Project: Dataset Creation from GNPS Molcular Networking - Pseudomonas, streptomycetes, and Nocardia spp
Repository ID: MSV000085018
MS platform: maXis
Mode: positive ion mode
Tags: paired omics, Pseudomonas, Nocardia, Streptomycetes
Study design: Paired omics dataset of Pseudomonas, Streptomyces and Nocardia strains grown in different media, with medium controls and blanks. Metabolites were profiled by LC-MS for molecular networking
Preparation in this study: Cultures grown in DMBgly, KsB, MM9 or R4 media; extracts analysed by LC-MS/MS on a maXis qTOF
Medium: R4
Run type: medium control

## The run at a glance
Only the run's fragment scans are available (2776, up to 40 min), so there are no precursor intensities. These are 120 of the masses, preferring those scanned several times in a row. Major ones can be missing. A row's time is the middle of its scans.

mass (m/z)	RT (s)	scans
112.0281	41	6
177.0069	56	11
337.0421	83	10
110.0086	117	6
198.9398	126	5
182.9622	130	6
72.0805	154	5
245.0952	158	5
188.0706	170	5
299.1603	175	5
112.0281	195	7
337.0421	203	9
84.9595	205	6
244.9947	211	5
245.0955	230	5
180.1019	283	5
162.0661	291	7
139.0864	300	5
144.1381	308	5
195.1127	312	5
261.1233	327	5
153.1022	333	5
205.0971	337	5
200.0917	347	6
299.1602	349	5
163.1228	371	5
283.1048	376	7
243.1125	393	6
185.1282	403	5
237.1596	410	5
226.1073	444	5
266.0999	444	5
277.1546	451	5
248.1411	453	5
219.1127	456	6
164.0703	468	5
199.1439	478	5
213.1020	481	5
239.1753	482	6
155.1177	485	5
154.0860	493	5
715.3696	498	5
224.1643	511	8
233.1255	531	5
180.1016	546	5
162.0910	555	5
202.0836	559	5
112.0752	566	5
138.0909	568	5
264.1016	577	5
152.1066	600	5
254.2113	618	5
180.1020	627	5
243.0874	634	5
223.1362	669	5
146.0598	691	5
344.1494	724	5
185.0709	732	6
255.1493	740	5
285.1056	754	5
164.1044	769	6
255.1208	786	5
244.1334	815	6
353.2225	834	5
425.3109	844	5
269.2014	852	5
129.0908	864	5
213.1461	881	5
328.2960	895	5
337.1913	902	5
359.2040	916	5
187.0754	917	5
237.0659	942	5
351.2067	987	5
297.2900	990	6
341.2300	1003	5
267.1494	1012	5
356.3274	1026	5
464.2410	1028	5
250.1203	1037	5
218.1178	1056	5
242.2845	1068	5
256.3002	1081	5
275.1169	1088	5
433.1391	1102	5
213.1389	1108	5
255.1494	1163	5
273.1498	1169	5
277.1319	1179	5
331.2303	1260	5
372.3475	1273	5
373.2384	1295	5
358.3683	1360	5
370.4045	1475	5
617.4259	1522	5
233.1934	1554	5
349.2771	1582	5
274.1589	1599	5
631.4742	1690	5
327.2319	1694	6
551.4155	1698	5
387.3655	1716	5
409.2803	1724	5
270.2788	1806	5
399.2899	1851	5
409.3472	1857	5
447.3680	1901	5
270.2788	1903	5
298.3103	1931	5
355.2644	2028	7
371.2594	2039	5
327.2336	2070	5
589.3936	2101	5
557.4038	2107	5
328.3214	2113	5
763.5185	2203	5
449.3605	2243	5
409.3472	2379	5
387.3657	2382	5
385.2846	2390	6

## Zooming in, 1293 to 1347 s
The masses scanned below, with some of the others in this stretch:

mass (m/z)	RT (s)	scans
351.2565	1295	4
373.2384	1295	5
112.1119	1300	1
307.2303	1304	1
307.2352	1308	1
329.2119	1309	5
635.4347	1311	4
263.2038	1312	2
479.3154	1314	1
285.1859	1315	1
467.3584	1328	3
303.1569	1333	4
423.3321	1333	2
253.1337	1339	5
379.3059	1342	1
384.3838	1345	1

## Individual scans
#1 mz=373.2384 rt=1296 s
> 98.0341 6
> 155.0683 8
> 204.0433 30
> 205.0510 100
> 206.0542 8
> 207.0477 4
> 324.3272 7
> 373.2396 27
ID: Tentative composition C18H38NaO4S+. Confidence 0.68.
Chance of each structure for C18H38O4S [M+Na]+: CCCCCCCCCCCCS(=O)CCOCCOCCO (in silico) (0.13); something else (0.87)
Peak formulas, by exact mass: m/z 373.2396 C18H38NaO4S+ (precursor); m/z 155.0683 C6H12NaO3+

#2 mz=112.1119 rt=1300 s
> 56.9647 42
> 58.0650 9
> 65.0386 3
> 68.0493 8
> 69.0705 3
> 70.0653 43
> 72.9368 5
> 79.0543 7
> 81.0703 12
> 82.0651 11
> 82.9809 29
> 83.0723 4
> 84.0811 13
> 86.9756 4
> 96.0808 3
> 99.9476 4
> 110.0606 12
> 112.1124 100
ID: Likely formula C7H13N ([M+H]+, ion C7H14N+). Confidence 0.91.
Peak formulas, by exact mass: m/z 112.1124 C7H14N+ (precursor); m/z 96.0808 C6H10N+; m/z 84.0811 C5H10N+; m/z 82.0651 C5H8N+; m/z 81.0703 C6H9+; m/z 70.0653 C4H8N+; m/z 69.0705 C5H9+; m/z 68.0493 C4H6N+; m/z 58.0650 C3H8N+

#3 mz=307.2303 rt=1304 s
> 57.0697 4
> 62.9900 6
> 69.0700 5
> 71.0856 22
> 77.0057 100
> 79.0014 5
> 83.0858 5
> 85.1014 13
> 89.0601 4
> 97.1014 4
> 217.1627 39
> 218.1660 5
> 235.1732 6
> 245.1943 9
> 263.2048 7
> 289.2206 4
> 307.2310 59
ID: Tentatively 2-(2-dodecylsulfinylethoxy)ethanol, CCCCCCCCCCCCS(=O)CCOCCO or a related isomer (C16H34O3S, [M+H]+). Confidence 0.52.
Chance of each structure for C16H34O3S [M+H]+: 2-(2-dodecylsulfinylethoxy)ethanol, CCCCCCCCCCCCS(=O)CCOCCO (0.46); something else (0.54)
Peak formulas, by exact mass: m/z 307.2310 C16H35O3S+ (precursor); m/z 289.2206 C16H33O2S+; m/z 263.2048 C14H31O2S+; m/z 245.1943 C14H29OS+; m/z 235.1732 C12H27O2S+; m/z 217.1627 C12H25OS+; m/z 85.1014 C6H13+; m/z 83.0858 C6H11+; m/z 77.0057 C2H5OS+; m/z 71.0856 C5H11+; m/z 69.0700 C5H9+; m/z 62.9900 CH3OS+; m/z 57.0697 C4H9+

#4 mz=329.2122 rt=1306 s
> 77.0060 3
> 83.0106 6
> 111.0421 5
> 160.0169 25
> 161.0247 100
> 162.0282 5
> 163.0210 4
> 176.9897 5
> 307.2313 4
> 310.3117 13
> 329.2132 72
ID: Elutes with scan 3, and the two masses fit one molecule, C16H34O3S, as [M+H]+ there and [M+Na]+ here. Tentatively 2-(2-dodecylsulfinylethoxy)ethanol, CCCCCCCCCCCCS(=O)CCOCCO or a related isomer (C16H34O3S, [M+Na]+). Confidence 0.62.
Peak formulas, by exact mass: m/z 329.2132 C16H34NaO3S+ (precursor); m/z 161.0247 C4H10NaO3S+; m/z 111.0421 C4H8NaO2+; m/z 83.0106 C2H4NaO2+

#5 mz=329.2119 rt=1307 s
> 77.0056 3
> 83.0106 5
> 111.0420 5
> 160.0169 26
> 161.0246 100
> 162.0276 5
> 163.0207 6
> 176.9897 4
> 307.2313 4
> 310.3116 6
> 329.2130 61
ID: Comes out with scan 3, and together they fit one molecule, C16H34O3S, as [M+H]+ there and [M+Na]+ here. Tentatively 2-(2-dodecylsulfinylethoxy)ethanol, CCCCCCCCCCCCS(=O)CCOCCO or a related isomer (C16H34O3S, [M+Na]+). Confidence 0.63.
Peak formulas, by exact mass: m/z 329.2130 C16H34NaO3S+ (precursor); m/z 111.0420 C4H8NaO2+; m/z 83.0106 C2H4NaO2+

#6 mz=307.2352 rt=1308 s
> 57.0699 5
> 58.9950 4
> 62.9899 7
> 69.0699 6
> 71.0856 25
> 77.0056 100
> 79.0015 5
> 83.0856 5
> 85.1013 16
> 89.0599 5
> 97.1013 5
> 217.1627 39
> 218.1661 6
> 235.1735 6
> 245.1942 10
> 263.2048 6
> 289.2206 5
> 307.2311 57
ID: Fragments with one fitting formula: 97.1013 C7H13+, 85.1013 C6H13+, 83.0856 C6H11+, 71.0856 C5H11+, 69.0699 C5H9+. Formula: undetermined. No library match.

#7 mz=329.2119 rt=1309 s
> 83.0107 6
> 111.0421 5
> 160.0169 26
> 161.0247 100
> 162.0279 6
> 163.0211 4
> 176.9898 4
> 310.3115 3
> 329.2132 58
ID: Appears at about the same time as scan 3, and the two masses fit one molecule, C16H34O3S, as [M+H]+ there and [M+Na]+ here. Tentatively 2-(2-dodecylsulfinylethoxy)ethanol, CCCCCCCCCCCCS(=O)CCOCCO or a related isomer (C16H34O3S, [M+Na]+). Confidence 0.63.
Peak formulas, by exact mass: m/z 329.2132 C16H34NaO3S+ (precursor); m/z 161.0247 C4H10NaO3S+; m/z 111.0421 C4H8NaO2+; m/z 83.0107 C2H4NaO2+

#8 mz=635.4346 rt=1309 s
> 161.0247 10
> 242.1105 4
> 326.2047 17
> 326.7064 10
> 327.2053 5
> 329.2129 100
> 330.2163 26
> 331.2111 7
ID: Tentatively 2-(2-dodecylsulfinylethoxy)ethanol, CCCCCCCCCCCCS(=O)CCOCCO or a related isomer (C16H34O3S, [2M+Na]+). Another ion of the same compound would help confirm this. Confidence 0.66.
Peak formulas, by exact mass: m/z 161.0247 C4H10NaO3S+

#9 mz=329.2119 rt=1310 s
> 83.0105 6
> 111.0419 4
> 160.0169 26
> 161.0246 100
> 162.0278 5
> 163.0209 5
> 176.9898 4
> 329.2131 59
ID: Appears at about the same time as scan 3, and the two masses fit one molecule, C16H34O3S, as [M+H]+ there and [M+Na]+ here. Tentatively 2-(2-dodecylsulfinylethoxy)ethanol, CCCCCCCCCCCCS(=O)CCOCCO or a related isomer (C16H34O3S, [M+Na]+). Confidence 0.63. Class: Organooxygen compounds.
Peak formulas, by exact mass: m/z 329.2131 C16H34NaO3S+ (precursor); m/z 111.0419 C4H8NaO2+; m/z 83.0105 C2H4NaO2+

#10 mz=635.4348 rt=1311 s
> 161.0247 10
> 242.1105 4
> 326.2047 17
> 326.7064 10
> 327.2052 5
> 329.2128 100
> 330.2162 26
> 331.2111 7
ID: Tentatively 2-(2-dodecylsulfinylethoxy)ethanol, CCCCCCCCCCCCS(=O)CCOCCO or a related isomer (C16H34O3S, [2M+Na]+). Confidence 0.66. Class: Organooxygen compounds. Another ion of the same compound would help confirm this.
Peak formulas, by exact mass: m/z 161.0247 C4H10NaO3S+

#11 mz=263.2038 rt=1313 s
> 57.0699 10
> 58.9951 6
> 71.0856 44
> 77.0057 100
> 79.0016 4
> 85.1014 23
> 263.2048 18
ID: Fragments with one fitting formula: 85.1014 C6H13+, 71.0856 C5H11+, 57.0699 C4H9+. Ranked ion formulas (unconfirmed): C14H31O2S+, score 0.32. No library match.

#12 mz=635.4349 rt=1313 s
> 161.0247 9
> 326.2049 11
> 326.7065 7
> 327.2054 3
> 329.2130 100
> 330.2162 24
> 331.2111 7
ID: Tentatively 2-(2-dodecylsulfinylethoxy)ethanol, CCCCCCCCCCCCS(=O)CCOCCO or a related isomer (C16H34O3S, [2M+Na]+). Another ion of the same compound would help confirm this. Confidence 0.66.
Peak formulas, by exact mass: m/z 161.0247 C4H10NaO3S+

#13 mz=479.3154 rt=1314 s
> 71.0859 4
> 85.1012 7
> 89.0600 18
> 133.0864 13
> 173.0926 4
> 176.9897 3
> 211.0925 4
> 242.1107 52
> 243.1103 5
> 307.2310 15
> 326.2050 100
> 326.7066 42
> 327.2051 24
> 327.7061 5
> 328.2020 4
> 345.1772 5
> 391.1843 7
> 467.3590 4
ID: Fragments with one fitting formula: 89.0600 C4H9O2+, 85.1012 C6H13+. Formula: undetermined. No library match.

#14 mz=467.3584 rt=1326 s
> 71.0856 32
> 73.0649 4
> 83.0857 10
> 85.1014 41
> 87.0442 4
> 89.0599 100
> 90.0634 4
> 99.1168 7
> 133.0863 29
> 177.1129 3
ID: Tentatively CCCCCCCCCCOCCOCCOCCOCCOCCOCCOCCO or a related isomer (C24H50O8, [M+H]+). Confidence 0.55. Class: Organooxygen compounds.
Peak formulas, by exact mass: m/z 133.0863 C6H13O3+; m/z 99.1168 C7H15+; m/z 89.0599 C4H9O2+; m/z 87.0442 C4H7O2+; m/z 85.1014 C6H13+; m/z 83.0857 C6H11+; m/z 73.0649 C4H9O+; m/z 71.0856 C5H11+

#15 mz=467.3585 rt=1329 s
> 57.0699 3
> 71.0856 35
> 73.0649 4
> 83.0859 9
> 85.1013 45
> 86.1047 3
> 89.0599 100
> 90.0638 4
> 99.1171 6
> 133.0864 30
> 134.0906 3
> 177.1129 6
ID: Tentatively CCCCCCCCCCOCCOCCOCCOCCOCCOCCOCCO or a related isomer (C24H50O8, [M+H]+). Confidence 0.55.
Peak formulas, by exact mass: m/z 177.1129 C8H17O4+; m/z 133.0864 C6H13O3+; m/z 99.1171 C7H15+; m/z 89.0599 C4H9O2+; m/z 85.1013 C6H13+; m/z 83.0859 C6H11+; m/z 73.0649 C4H9O+; m/z 71.0856 C5H11+

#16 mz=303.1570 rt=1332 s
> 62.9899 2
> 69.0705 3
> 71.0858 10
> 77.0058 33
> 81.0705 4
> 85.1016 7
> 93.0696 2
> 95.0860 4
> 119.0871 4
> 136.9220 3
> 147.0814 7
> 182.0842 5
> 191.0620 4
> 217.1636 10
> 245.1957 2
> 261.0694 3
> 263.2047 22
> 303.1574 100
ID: Likely formula C16H24O4 ([M+Na]+, ion C16H24NaO4+).

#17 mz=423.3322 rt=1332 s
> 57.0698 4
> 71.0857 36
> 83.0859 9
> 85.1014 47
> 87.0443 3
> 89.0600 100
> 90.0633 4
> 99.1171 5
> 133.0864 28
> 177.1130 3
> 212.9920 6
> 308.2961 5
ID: Tentatively CCCCCCCCCCOCCOCCOCCOCCOCCOCCO or a related isomer (C22H46O7, [M+H]+). Confidence 0.52.
Chance of each structure for C22H46O7 [M+H]+: CCCCCCCCCCOCCOCCOCCOCCOCCOCCO (0.35); something else (0.65)
Peak formulas, by exact mass: m/z 133.0864 C6H13O3+; m/z 99.1171 C7H15+; m/z 89.0600 C4H9O2+; m/z 85.1014 C6H13+; m/z 83.0859 C6H11+; m/z 71.0857 C5H11+; m/z 57.0698 C4H9+

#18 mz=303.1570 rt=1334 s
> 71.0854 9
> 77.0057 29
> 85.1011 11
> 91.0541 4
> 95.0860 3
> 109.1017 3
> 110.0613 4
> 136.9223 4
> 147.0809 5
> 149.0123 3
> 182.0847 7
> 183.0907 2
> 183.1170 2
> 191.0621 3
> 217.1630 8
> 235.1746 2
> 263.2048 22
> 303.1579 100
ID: Likely formula C16H24O4 ([M+Na]+, ion C16H24NaO4+).

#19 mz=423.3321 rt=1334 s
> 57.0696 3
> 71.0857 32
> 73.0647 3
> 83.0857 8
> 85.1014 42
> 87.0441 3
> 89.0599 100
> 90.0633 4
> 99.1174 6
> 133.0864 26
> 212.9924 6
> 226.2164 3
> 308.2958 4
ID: Tentatively CCCCCCCCCCOCCOCCOCCOCCOCCOCCO or a related isomer (C22H46O7, [M+H]+). Confidence 0.52.
Chance of each structure for C22H46O7 [M+H]+: CCCCCCCCCCOCCOCCOCCOCCOCCOCCO (0.35); something else (0.65)
Peak formulas, by exact mass: m/z 133.0864 C6H13O3+; m/z 99.1174 C7H15+; m/z 89.0599 C4H9O2+; m/z 85.1014 C6H13+; m/z 83.0857 C6H11+; m/z 71.0857 C5H11+

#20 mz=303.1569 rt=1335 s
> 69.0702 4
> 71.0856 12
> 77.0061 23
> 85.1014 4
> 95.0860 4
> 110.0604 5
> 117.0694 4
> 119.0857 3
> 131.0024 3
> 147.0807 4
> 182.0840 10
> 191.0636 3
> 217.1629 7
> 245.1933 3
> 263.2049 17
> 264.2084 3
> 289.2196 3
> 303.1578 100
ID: Likely formula C16H24O4 ([M+Na]+, ion C16H24NaO4+).

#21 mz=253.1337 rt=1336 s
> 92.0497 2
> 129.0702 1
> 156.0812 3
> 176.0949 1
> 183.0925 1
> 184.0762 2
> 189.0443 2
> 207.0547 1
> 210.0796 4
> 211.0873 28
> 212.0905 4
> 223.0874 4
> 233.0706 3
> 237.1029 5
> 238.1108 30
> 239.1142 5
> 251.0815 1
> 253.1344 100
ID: Likely formula C16H16N2O ([M+H]+, ion C16H17N2O+). Confidence 0.94.
Peak formulas, by exact mass: m/z 253.1344 C16H17N2O+ (precursor); m/z 238.1108 C15H14N2O+•; m/z 237.1029 C15H13N2O+; m/z 223.0874 C14H11N2O+; m/z 211.0873 C13H11N2O+; m/z 210.0796 C13H10N2O+•; m/z 184.0762 C12H10NO+; m/z 183.0925 C12H11N2+; m/z 156.0812 C11H10N+; m/z 92.0497 C6H6N+

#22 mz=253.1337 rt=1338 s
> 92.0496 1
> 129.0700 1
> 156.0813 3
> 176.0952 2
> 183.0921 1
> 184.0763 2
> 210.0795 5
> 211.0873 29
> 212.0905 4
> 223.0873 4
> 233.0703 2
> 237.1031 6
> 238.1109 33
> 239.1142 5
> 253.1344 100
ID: Likely formula C16H16N2O ([M+H]+, ion C16H17N2O+). Confidence 0.94.
Peak formulas, by exact mass: m/z 253.1344 C16H17N2O+ (precursor); m/z 238.1109 C15H14N2O+•; m/z 237.1031 C15H13N2O+; m/z 223.0873 C14H11N2O+; m/z 211.0873 C13H11N2O+; m/z 210.0795 C13H10N2O+•; m/z 184.0763 C12H10NO+; m/z 183.0921 C12H11N2+; m/z 156.0813 C11H10N+; m/z 92.0496 C6H6N+

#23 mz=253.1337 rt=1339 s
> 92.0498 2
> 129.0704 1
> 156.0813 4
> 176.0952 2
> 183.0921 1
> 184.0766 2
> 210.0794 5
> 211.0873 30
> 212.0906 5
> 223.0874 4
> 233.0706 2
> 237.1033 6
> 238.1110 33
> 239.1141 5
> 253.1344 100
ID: Likely formula C16H16N2O ([M+H]+, ion C16H17N2O+). Confidence 0.94.
Peak formulas, by exact mass: m/z 253.1344 C16H17N2O+ (precursor); m/z 238.1110 C15H14N2O+•; m/z 237.1033 C15H13N2O+; m/z 223.0874 C14H11N2O+; m/z 211.0873 C13H11N2O+; m/z 210.0794 C13H10N2O+•; m/z 184.0766 C12H10NO+; m/z 183.0921 C12H11N2+; m/z 156.0813 C11H10N+; m/z 92.0498 C6H6N+

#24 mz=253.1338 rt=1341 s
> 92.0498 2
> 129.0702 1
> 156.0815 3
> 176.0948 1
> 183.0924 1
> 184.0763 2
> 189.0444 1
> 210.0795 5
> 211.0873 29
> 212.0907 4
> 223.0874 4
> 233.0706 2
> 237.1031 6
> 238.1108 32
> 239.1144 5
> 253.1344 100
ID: Likely formula C16H16N2O ([M+H]+, ion C16H17N2O+). Confidence 0.94.
Peak formulas, by exact mass: m/z 253.1344 C16H17N2O+ (precursor); m/z 238.1108 C15H14N2O+•; m/z 237.1031 C15H13N2O+; m/z 223.0874 C14H11N2O+; m/z 211.0873 C13H11N2O+; m/z 210.0795 C13H10N2O+•; m/z 184.0763 C12H10NO+; m/z 183.0924 C12H11N2+; m/z 156.0815 C11H10N+; m/z 129.0702 C10H9+; m/z 92.0498 C6H6N+

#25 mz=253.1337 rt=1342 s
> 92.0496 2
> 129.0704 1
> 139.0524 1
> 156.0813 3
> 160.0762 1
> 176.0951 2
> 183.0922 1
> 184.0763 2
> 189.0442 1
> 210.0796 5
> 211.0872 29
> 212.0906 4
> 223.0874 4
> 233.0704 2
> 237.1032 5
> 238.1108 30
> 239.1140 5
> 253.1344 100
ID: Likely formula C16H16N2O ([M+H]+, ion C16H17N2O+). Confidence 0.94.
Peak formulas, by exact mass: m/z 253.1344 C16H17N2O+ (precursor); m/z 238.1108 C15H14N2O+•; m/z 237.1032 C15H13N2O+; m/z 223.0874 C14H11N2O+; m/z 211.0872 C13H11N2O+; m/z 210.0796 C13H10N2O+•; m/z 184.0763 C12H10NO+; m/z 183.0922 C12H11N2+; m/z 156.0813 C11H10N+; m/z 92.0496 C6H6N+

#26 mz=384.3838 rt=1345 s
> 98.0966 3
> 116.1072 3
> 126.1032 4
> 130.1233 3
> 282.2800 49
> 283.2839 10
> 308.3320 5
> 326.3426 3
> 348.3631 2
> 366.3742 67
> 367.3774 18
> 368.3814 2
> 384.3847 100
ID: Likely formula C24H49NO2 ([M+H]+, ion C24H50NO2+). Confidence 0.98.
Peak formulas, by exact mass: m/z 384.3847 C24H50NO2+ (precursor); m/z 366.3742 C24H48NO+; m/z 308.3320 C21H42N+; m/z 282.2800 C18H36NO+; m/z 130.1233 C7H16NO+; m/z 98.0966 C6H12N+

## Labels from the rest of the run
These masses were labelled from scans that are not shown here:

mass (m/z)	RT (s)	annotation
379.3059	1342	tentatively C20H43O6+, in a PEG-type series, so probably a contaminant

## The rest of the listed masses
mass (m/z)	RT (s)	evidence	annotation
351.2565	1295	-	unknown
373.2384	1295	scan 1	tentatively C18H38NaO4S+
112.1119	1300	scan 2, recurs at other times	probably C7H13N [M+H]+ (perhaps background, or a peak's tail)
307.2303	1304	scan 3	tentatively 2-(2-dodecylsulfinylethoxy)ethanol or an isomer, C16H34O3S [M+H]+
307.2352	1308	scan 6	unknown
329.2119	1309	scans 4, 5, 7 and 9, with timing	probably [M+Na]+ of the molecule that gives 307.2303 (tentatively 2-(2-dodecylsulfinylethoxy)ethanol or an isomer)
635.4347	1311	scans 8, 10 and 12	tentatively 2-(2-dodecylsulfinylethoxy)ethanol or an isomer, C16H34O3S [2M+Na]+
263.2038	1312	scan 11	unknown
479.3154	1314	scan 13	unknown
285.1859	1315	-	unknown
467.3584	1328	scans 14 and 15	tentatively CCCCCCCCCCOCCOCCOCCOCCOCCOCCOCCO or an isomer, C24H50O8 [M+H]+, usually a lab contaminant
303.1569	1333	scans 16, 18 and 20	probably C16H24O4 [M+Na]+
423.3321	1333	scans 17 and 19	tentatively CCCCCCCCCCOCCOCCOCCOCCOCCOCCO or an isomer, C22H46O7 [M+H]+, usually a lab contaminant
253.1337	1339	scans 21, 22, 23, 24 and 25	probably C16H16N2O [M+H]+
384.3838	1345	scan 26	probably C24H49NO2 [M+H]+

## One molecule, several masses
- At 1304 s, 2 masses probably come from one molecule, tentatively 2-(2-dodecylsulfinylethoxy)ethanol or an isomer (C16H34O3S): 307.2303 [M+H]+ and 329.2119 [M+Na]+.